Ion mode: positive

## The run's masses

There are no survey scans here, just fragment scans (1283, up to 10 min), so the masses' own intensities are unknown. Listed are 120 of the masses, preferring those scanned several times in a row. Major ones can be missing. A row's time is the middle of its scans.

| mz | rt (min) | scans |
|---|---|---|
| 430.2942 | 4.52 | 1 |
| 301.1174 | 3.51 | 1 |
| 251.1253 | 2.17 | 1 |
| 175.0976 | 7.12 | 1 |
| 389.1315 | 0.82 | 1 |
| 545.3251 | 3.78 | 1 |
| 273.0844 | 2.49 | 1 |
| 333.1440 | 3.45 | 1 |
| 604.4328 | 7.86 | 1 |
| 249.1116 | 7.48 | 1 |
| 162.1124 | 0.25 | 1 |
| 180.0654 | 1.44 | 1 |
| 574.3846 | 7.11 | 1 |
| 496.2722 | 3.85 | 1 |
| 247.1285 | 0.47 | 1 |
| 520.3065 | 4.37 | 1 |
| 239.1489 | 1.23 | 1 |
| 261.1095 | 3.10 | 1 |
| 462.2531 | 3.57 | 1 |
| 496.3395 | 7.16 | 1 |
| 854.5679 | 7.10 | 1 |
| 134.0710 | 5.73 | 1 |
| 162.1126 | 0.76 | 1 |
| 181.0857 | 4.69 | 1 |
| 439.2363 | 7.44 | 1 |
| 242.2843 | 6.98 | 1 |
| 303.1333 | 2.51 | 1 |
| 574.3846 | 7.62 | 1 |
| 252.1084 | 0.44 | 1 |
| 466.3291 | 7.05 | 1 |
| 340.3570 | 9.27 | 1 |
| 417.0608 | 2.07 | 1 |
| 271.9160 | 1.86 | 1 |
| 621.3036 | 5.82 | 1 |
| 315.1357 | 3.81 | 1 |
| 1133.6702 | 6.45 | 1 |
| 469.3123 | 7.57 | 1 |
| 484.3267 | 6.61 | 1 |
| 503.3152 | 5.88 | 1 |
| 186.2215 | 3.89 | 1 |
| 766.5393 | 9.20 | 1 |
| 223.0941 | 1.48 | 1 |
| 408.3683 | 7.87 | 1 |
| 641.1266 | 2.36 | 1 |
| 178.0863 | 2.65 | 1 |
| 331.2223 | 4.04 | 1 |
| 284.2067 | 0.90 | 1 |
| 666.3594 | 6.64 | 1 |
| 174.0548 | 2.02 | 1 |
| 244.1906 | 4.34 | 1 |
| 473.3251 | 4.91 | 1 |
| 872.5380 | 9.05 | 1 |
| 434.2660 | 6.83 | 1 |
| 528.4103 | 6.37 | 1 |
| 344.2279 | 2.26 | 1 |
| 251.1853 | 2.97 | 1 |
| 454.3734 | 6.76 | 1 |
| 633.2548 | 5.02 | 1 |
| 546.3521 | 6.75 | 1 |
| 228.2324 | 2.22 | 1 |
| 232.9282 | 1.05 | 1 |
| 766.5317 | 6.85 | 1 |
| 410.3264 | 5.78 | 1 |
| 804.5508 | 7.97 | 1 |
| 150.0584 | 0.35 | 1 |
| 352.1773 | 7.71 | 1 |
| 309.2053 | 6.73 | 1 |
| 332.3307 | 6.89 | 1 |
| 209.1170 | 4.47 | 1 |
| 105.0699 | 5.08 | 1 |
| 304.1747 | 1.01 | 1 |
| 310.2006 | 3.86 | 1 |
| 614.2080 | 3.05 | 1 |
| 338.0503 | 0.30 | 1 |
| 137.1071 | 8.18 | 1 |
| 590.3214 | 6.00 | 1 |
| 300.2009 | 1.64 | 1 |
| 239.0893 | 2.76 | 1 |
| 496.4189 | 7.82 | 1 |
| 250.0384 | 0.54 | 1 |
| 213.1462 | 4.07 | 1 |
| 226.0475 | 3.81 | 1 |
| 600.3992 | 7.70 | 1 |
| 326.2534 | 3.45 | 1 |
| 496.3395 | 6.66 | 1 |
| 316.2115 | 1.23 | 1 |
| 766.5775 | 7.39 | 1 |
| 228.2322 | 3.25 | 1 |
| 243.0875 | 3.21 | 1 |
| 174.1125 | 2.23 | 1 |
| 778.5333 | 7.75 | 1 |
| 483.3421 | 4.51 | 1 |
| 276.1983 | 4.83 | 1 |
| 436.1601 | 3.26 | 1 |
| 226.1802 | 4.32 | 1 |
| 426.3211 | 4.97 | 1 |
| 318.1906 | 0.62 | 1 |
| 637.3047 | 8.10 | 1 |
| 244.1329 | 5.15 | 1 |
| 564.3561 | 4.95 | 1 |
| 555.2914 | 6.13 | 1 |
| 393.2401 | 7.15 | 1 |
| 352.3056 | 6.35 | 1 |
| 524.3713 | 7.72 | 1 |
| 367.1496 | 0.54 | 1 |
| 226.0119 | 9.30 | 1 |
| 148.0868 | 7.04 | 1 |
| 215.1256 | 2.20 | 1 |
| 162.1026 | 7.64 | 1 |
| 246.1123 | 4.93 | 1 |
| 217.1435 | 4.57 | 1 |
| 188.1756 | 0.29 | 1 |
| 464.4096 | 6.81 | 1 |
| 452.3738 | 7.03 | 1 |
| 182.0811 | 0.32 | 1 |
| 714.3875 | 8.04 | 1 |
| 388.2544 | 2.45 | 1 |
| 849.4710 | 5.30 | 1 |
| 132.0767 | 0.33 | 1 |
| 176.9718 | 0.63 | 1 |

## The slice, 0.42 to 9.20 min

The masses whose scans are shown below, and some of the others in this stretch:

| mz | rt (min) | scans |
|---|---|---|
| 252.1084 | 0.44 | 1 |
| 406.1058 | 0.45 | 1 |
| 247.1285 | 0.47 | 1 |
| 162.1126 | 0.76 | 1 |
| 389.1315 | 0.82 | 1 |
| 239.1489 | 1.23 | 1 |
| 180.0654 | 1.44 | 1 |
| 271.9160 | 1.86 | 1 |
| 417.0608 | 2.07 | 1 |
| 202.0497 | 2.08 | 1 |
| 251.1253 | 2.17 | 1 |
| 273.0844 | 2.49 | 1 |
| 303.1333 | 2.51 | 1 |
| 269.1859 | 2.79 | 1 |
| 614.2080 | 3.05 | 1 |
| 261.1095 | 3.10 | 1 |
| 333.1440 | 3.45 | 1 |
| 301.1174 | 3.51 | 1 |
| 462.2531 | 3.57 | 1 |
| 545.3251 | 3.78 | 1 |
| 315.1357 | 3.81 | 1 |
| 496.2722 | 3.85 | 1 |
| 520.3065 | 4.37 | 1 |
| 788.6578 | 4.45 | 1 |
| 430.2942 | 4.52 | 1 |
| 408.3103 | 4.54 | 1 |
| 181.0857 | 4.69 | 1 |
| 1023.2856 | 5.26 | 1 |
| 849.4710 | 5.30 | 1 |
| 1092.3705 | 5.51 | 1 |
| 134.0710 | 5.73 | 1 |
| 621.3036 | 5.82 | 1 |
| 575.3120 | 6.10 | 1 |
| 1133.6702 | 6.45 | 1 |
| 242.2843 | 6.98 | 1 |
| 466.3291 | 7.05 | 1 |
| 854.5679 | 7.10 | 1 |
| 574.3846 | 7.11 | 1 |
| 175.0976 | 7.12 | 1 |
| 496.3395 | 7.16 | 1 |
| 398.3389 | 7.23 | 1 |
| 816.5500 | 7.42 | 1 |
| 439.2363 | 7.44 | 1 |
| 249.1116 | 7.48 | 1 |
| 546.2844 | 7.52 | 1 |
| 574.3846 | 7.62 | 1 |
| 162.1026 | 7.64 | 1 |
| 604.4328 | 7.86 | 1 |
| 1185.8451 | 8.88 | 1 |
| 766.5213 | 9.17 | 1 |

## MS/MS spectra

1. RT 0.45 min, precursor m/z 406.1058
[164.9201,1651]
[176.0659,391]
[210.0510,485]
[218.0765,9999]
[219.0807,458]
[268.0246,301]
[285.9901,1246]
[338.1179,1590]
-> Tentative formulas, best first: C18H20N3O6S+, score 0.41.

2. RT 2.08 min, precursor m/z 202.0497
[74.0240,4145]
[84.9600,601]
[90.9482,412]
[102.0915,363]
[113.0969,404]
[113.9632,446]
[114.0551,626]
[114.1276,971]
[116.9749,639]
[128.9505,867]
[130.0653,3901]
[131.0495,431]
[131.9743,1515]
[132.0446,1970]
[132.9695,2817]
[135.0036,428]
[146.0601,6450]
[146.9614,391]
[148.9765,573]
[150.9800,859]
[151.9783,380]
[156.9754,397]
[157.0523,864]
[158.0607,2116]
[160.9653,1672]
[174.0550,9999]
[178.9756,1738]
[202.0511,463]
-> The ion is C11H8NO3+.
Assigned peaks:
202.0511 C11H8NO3+ precursor
174.0550 C10H8NO2+ loss of CO
158.0607 C10H8NO+ loss of CO2
146.0601 C9H8NO+ loss of C2O2
132.0446 C8H6NO+ loss of C3H2O2
131.0495 C9H7O+ loss of C2HNO2
130.0653 C9H8N+ loss of C2O3

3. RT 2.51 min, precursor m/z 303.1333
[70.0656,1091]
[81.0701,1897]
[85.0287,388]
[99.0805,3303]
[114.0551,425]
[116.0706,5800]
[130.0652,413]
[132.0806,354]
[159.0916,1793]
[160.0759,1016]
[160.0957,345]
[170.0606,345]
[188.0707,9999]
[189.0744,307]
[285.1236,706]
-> Ion C16H19N2O4+, likely [M+H]+ of C16H18N2O4; structure open.
Possible structures for C16H18N2O4 [M+H]+ (probability):
CC(=O)NC(=Cc1ccccc1)C(=O)N1CCCC1C(=O)O (0.07)
CC(=O)CCC(=O)NC(Cc1c[nH]c2ccccc12)C(=O)O (in silico) (0.04)
none of these (0.89)
Assigned peaks:
285.1236 C16H17N2O3+ loss of H2O
188.0707 C11H10NO2+ loss of C5H9NO2
160.0759 C10H10NO+ loss of C6H9NO3
159.0916 C10H11N2+ loss of C6H8O4
130.0652 C9H8N+ loss of C7H11NO4
116.0706 C5H10NO2+ loss of C11H9NO2
114.0551 C5H8NO2+ loss of C11H11NO2
99.0805 C6H11O+
81.0701 C6H9+
70.0656 C4H8N+

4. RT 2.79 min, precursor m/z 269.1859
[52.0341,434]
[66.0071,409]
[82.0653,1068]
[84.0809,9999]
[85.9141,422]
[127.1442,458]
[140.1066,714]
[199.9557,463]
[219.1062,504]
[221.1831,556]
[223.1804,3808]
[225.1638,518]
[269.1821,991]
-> The ion is C14H25N2O3+.
Assigned peaks:
223.1804 C13H23N2O+ loss of CH2O2
140.1066 C8H14NO+ loss of C6H11NO2
84.0809 C5H10N+ loss of C9H15NO3
82.0653 C5H8N+ loss of C9H17NO3

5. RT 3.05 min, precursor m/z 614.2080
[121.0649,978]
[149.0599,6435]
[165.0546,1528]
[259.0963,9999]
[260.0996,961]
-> Ion C27H36NO15+, likely [M+NH4]+ of C27H32O15; structure open. Class: Stilbenes.
Assigned peaks:
259.0963 C15H15O4+
165.0546 C9H9O3+
149.0599 C9H9O2+
121.0649 C8H9O+

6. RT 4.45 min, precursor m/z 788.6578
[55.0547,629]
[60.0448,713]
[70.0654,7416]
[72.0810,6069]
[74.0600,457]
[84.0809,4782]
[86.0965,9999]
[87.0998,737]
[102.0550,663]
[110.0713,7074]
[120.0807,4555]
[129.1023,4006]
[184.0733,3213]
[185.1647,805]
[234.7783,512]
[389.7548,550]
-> Low-mass fragments fit 129.1023 C6H13N2O+, 120.0807 C8H10N+, 110.0713 C5H8N3+, 102.0550 C4H8NO2+, 86.0965 C5H12N+, 84.0809 C5H10N+, 72.0810 C4H10N+, 70.0654 C4H8N+, 60.0448 C2H6NO+, 55.0547 C4H7+. Possible markers: 120.0807 (phenylalanine immonium), 110.0713 (histidine immonium), 84.0809 (lysine or pipecolate immonium).

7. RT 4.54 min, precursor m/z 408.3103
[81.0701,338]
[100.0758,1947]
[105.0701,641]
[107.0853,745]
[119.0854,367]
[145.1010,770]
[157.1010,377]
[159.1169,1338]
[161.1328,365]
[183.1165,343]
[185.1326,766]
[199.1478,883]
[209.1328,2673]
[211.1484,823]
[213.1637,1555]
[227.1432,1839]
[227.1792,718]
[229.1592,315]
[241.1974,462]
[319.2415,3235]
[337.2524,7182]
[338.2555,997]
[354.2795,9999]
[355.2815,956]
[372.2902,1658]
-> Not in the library, but it fragments like glycocholic acid (CC(CCC(=O)NCC(=O)O)C1CCC2C3C(O)CC4CC(O)CCC4(C)C3CC(O)C12C) offset by -58.0055 = -C2H2O2. 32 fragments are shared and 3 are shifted. So [M+H]+ of C24H41NO4. The link is tentative.
Assigned peaks:
372.2902 C24H38NO2+ loss of 2 H2O
354.2795 C24H36NO+ loss of 3 H2O
337.2524 C24H33O+
319.2415 C24H31+
213.1637 C16H21+
211.1484 C16H19+
209.1328 C16H17+
199.1478 C15H19+
185.1326 C14H17+
183.1165 C14H15+
161.1328 C12H17+
159.1169 C12H15+
157.1010 C12H13+
145.1010 C11H13+
119.0854 C9H11+
107.0853 C8H11+
100.0758 C5H10NO+
81.0701 C6H9+

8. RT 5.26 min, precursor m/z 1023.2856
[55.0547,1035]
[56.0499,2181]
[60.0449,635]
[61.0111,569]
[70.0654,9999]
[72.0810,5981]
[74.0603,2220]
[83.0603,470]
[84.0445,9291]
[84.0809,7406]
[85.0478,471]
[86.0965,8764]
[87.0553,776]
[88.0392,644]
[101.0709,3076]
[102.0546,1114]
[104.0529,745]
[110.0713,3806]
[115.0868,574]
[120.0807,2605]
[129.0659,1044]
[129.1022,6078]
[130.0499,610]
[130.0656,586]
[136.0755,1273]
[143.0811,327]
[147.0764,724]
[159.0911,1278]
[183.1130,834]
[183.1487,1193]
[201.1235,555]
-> Low-mass fragments fit 159.0911 C10H11N2+, 147.0764 C5H11N2O3+, 136.0755 C8H10NO+, 130.0656 C9H8N+, 130.0499 C5H8NO3+, 129.1022 C6H13N2O+, 129.0659 C5H9N2O2+, 120.0807 C8H10N+, 115.0868 C5H11N2O+, 110.0713 C5H8N3+, 102.0546 C4H8NO2+, 101.0709 C4H9N2O+, 88.0392 C3H6NO2+, 87.0553 C3H7N2O+, 86.0965 C5H12N+, 84.0809 C5H10N+, 84.0445 C4H6NO+, 74.0603 C3H8NO+, 72.0810 C4H10N+, 70.0654 C4H8N+, 60.0449 C2H6NO+, 56.0499 C3H6N+, 55.0547 C4H7+. Possible markers: 120.0807 (phenylalanine immonium), 110.0713 (histidine immonium), 86.0965 (leucine or isoleucine immonium).

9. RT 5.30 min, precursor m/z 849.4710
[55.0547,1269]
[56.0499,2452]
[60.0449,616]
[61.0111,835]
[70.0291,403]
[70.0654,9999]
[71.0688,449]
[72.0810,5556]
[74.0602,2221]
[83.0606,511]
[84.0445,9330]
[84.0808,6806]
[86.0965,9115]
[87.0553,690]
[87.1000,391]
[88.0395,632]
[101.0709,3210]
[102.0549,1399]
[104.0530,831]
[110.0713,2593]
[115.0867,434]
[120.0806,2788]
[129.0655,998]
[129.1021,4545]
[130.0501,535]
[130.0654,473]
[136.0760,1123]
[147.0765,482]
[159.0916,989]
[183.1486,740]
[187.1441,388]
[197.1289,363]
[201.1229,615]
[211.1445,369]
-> Low-mass fragments fit 159.0916 C10H11N2+, 136.0760 C8H10NO+, 130.0501 C5H8NO3+, 129.1021 C6H13N2O+, 129.0655 C5H9N2O2+, 120.0806 C8H10N+, 110.0713 C5H8N3+, 102.0549 C4H8NO2+, 101.0709 C4H9N2O+, 88.0395 C3H6NO2+, 87.0553 C3H7N2O+, 86.0965 C5H12N+, 84.0808 C5H10N+, 84.0445 C4H6NO+, 83.0606 C4H7N2+, 74.0602 C3H8NO+, 72.0810 C4H10N+, 70.0654 C4H8N+, 60.0449 C2H6NO+, 56.0499 C3H6N+, 55.0547 C4H7+. Possible markers: 120.0806 (phenylalanine immonium), 110.0713 (histidine immonium), 86.0965 (leucine or isoleucine immonium).

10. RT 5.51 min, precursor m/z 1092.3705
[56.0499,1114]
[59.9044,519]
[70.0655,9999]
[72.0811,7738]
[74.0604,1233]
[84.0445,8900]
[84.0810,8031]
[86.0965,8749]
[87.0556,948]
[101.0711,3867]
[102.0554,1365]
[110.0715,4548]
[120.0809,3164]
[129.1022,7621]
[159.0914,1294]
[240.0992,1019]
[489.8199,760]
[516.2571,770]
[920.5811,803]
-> Low-mass fragments fit 159.0914 C10H11N2+, 129.1022 C6H13N2O+, 120.0809 C8H10N+, 110.0715 C5H8N3+, 102.0554 C4H8NO2+, 101.0711 C4H9N2O+, 87.0556 C3H7N2O+, 86.0965 C5H12N+, 84.0810 C5H10N+, 84.0445 C4H6NO+, 74.0604 C3H8NO+, 72.0811 C4H10N+, 70.0655 C4H8N+, 56.0499 C3H6N+. Possible markers: 120.0809 (phenylalanine immonium), 110.0715 (histidine immonium), 86.0965 (leucine or isoleucine immonium).

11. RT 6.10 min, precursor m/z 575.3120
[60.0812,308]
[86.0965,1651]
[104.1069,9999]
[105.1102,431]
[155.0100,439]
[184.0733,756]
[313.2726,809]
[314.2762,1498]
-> Low-mass fragments fit 104.1069 C5H14NO+, 86.0965 C5H12N+. Possible markers: 104.1069 (choline).

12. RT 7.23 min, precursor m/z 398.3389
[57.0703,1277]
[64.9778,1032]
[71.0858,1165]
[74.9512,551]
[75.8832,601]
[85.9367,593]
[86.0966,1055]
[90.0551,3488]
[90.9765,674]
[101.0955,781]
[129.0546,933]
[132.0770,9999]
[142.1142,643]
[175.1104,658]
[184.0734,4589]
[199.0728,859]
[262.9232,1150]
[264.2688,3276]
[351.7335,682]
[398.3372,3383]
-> Low-mass fragments fit 129.0546 C6H9O3+, 90.0551 C3H8NO2+, 86.0966 C5H12N+, 71.0858 C5H11+, 57.0703 C4H9+.

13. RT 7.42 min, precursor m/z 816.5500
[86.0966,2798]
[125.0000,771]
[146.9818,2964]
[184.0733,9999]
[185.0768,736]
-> Best ion formula, uncertain: C45H80NNaO8P+. Another ion of the same compound would help confirm this.
Assigned peaks:
146.9818 C2H5NaO4P+
86.0966 C5H12N+

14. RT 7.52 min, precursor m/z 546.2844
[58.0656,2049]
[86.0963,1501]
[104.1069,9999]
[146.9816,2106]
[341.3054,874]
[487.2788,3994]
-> Low-mass fragments fit 104.1069 C5H14NO+, 86.0963 C5H12N+, 58.0656 C3H8N+. Possible markers: 104.1069 (choline), 86.0963 (leucine or isoleucine immonium).

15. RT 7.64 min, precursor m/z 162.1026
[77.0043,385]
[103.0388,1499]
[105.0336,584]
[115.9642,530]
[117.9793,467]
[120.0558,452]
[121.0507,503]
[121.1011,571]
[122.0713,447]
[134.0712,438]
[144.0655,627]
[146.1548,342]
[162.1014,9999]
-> The ion is C9H12N3+. A better scan would help confirm this.

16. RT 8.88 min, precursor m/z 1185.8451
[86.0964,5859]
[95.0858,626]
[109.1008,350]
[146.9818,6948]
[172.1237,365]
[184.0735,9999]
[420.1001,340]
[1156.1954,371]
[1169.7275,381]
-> Low-mass fragments fit 95.0858 C7H11+, 86.0964 C5H12N+.

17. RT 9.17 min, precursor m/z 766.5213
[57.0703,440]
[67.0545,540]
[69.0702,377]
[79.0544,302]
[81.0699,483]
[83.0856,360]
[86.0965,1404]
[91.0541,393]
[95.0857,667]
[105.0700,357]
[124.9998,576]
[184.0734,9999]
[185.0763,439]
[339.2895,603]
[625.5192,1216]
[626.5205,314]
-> Low-mass fragments fit 95.0857 C7H11+, 86.0965 C5H12N+, 67.0545 C5H7+.

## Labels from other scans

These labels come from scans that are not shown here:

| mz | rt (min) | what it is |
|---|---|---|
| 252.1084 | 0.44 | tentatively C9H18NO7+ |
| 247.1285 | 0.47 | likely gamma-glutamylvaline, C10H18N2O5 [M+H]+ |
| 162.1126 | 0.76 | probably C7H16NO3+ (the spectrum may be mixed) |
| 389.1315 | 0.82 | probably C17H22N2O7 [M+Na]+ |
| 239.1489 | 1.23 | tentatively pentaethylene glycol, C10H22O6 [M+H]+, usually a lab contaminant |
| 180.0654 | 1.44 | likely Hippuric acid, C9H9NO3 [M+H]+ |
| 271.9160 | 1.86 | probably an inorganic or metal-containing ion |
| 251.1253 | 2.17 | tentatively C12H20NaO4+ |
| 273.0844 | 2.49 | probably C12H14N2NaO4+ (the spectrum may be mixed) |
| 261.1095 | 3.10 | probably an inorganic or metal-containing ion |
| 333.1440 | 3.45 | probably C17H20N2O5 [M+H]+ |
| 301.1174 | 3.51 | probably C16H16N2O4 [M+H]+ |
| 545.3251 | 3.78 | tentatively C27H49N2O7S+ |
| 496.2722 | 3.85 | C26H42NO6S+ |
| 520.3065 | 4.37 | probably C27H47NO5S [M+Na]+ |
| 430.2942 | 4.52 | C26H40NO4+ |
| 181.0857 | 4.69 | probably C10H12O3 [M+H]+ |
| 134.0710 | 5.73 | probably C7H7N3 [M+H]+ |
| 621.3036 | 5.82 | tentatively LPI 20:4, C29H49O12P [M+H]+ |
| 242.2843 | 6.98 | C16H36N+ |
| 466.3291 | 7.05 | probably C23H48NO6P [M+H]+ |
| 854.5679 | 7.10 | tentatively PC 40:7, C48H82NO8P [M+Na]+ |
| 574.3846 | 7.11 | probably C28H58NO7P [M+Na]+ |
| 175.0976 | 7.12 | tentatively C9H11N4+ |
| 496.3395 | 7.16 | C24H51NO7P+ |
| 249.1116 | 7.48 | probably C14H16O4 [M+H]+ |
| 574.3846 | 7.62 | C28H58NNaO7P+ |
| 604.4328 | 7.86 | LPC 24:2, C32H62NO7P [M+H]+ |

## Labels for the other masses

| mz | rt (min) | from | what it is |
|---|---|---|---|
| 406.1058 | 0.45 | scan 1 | unknown |
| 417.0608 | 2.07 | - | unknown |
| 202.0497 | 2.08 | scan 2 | C11H8NO3+ |
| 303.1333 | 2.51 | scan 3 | probably C16H18N2O4 [M+H]+ |
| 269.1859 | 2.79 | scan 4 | C14H25N2O3+ |
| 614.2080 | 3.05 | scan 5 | probably C27H32O15 [M+NH4]+ |
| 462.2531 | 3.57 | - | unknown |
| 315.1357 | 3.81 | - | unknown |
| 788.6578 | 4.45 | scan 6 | unknown |
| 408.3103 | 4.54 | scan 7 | probably C24H41NO4 [M+H]+ |
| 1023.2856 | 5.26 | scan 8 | unknown |
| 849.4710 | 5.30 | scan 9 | unknown |
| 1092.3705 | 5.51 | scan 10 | unknown |
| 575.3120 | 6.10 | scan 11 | unknown |
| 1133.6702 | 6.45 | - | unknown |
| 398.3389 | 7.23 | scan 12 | unknown |
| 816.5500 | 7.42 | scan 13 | tentatively C45H80NNaO8P+ |
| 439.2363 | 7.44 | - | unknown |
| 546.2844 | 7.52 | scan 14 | unknown |
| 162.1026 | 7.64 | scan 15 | probably C9H12N3+ |
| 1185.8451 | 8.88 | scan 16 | unknown |
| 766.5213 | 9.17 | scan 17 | unknown |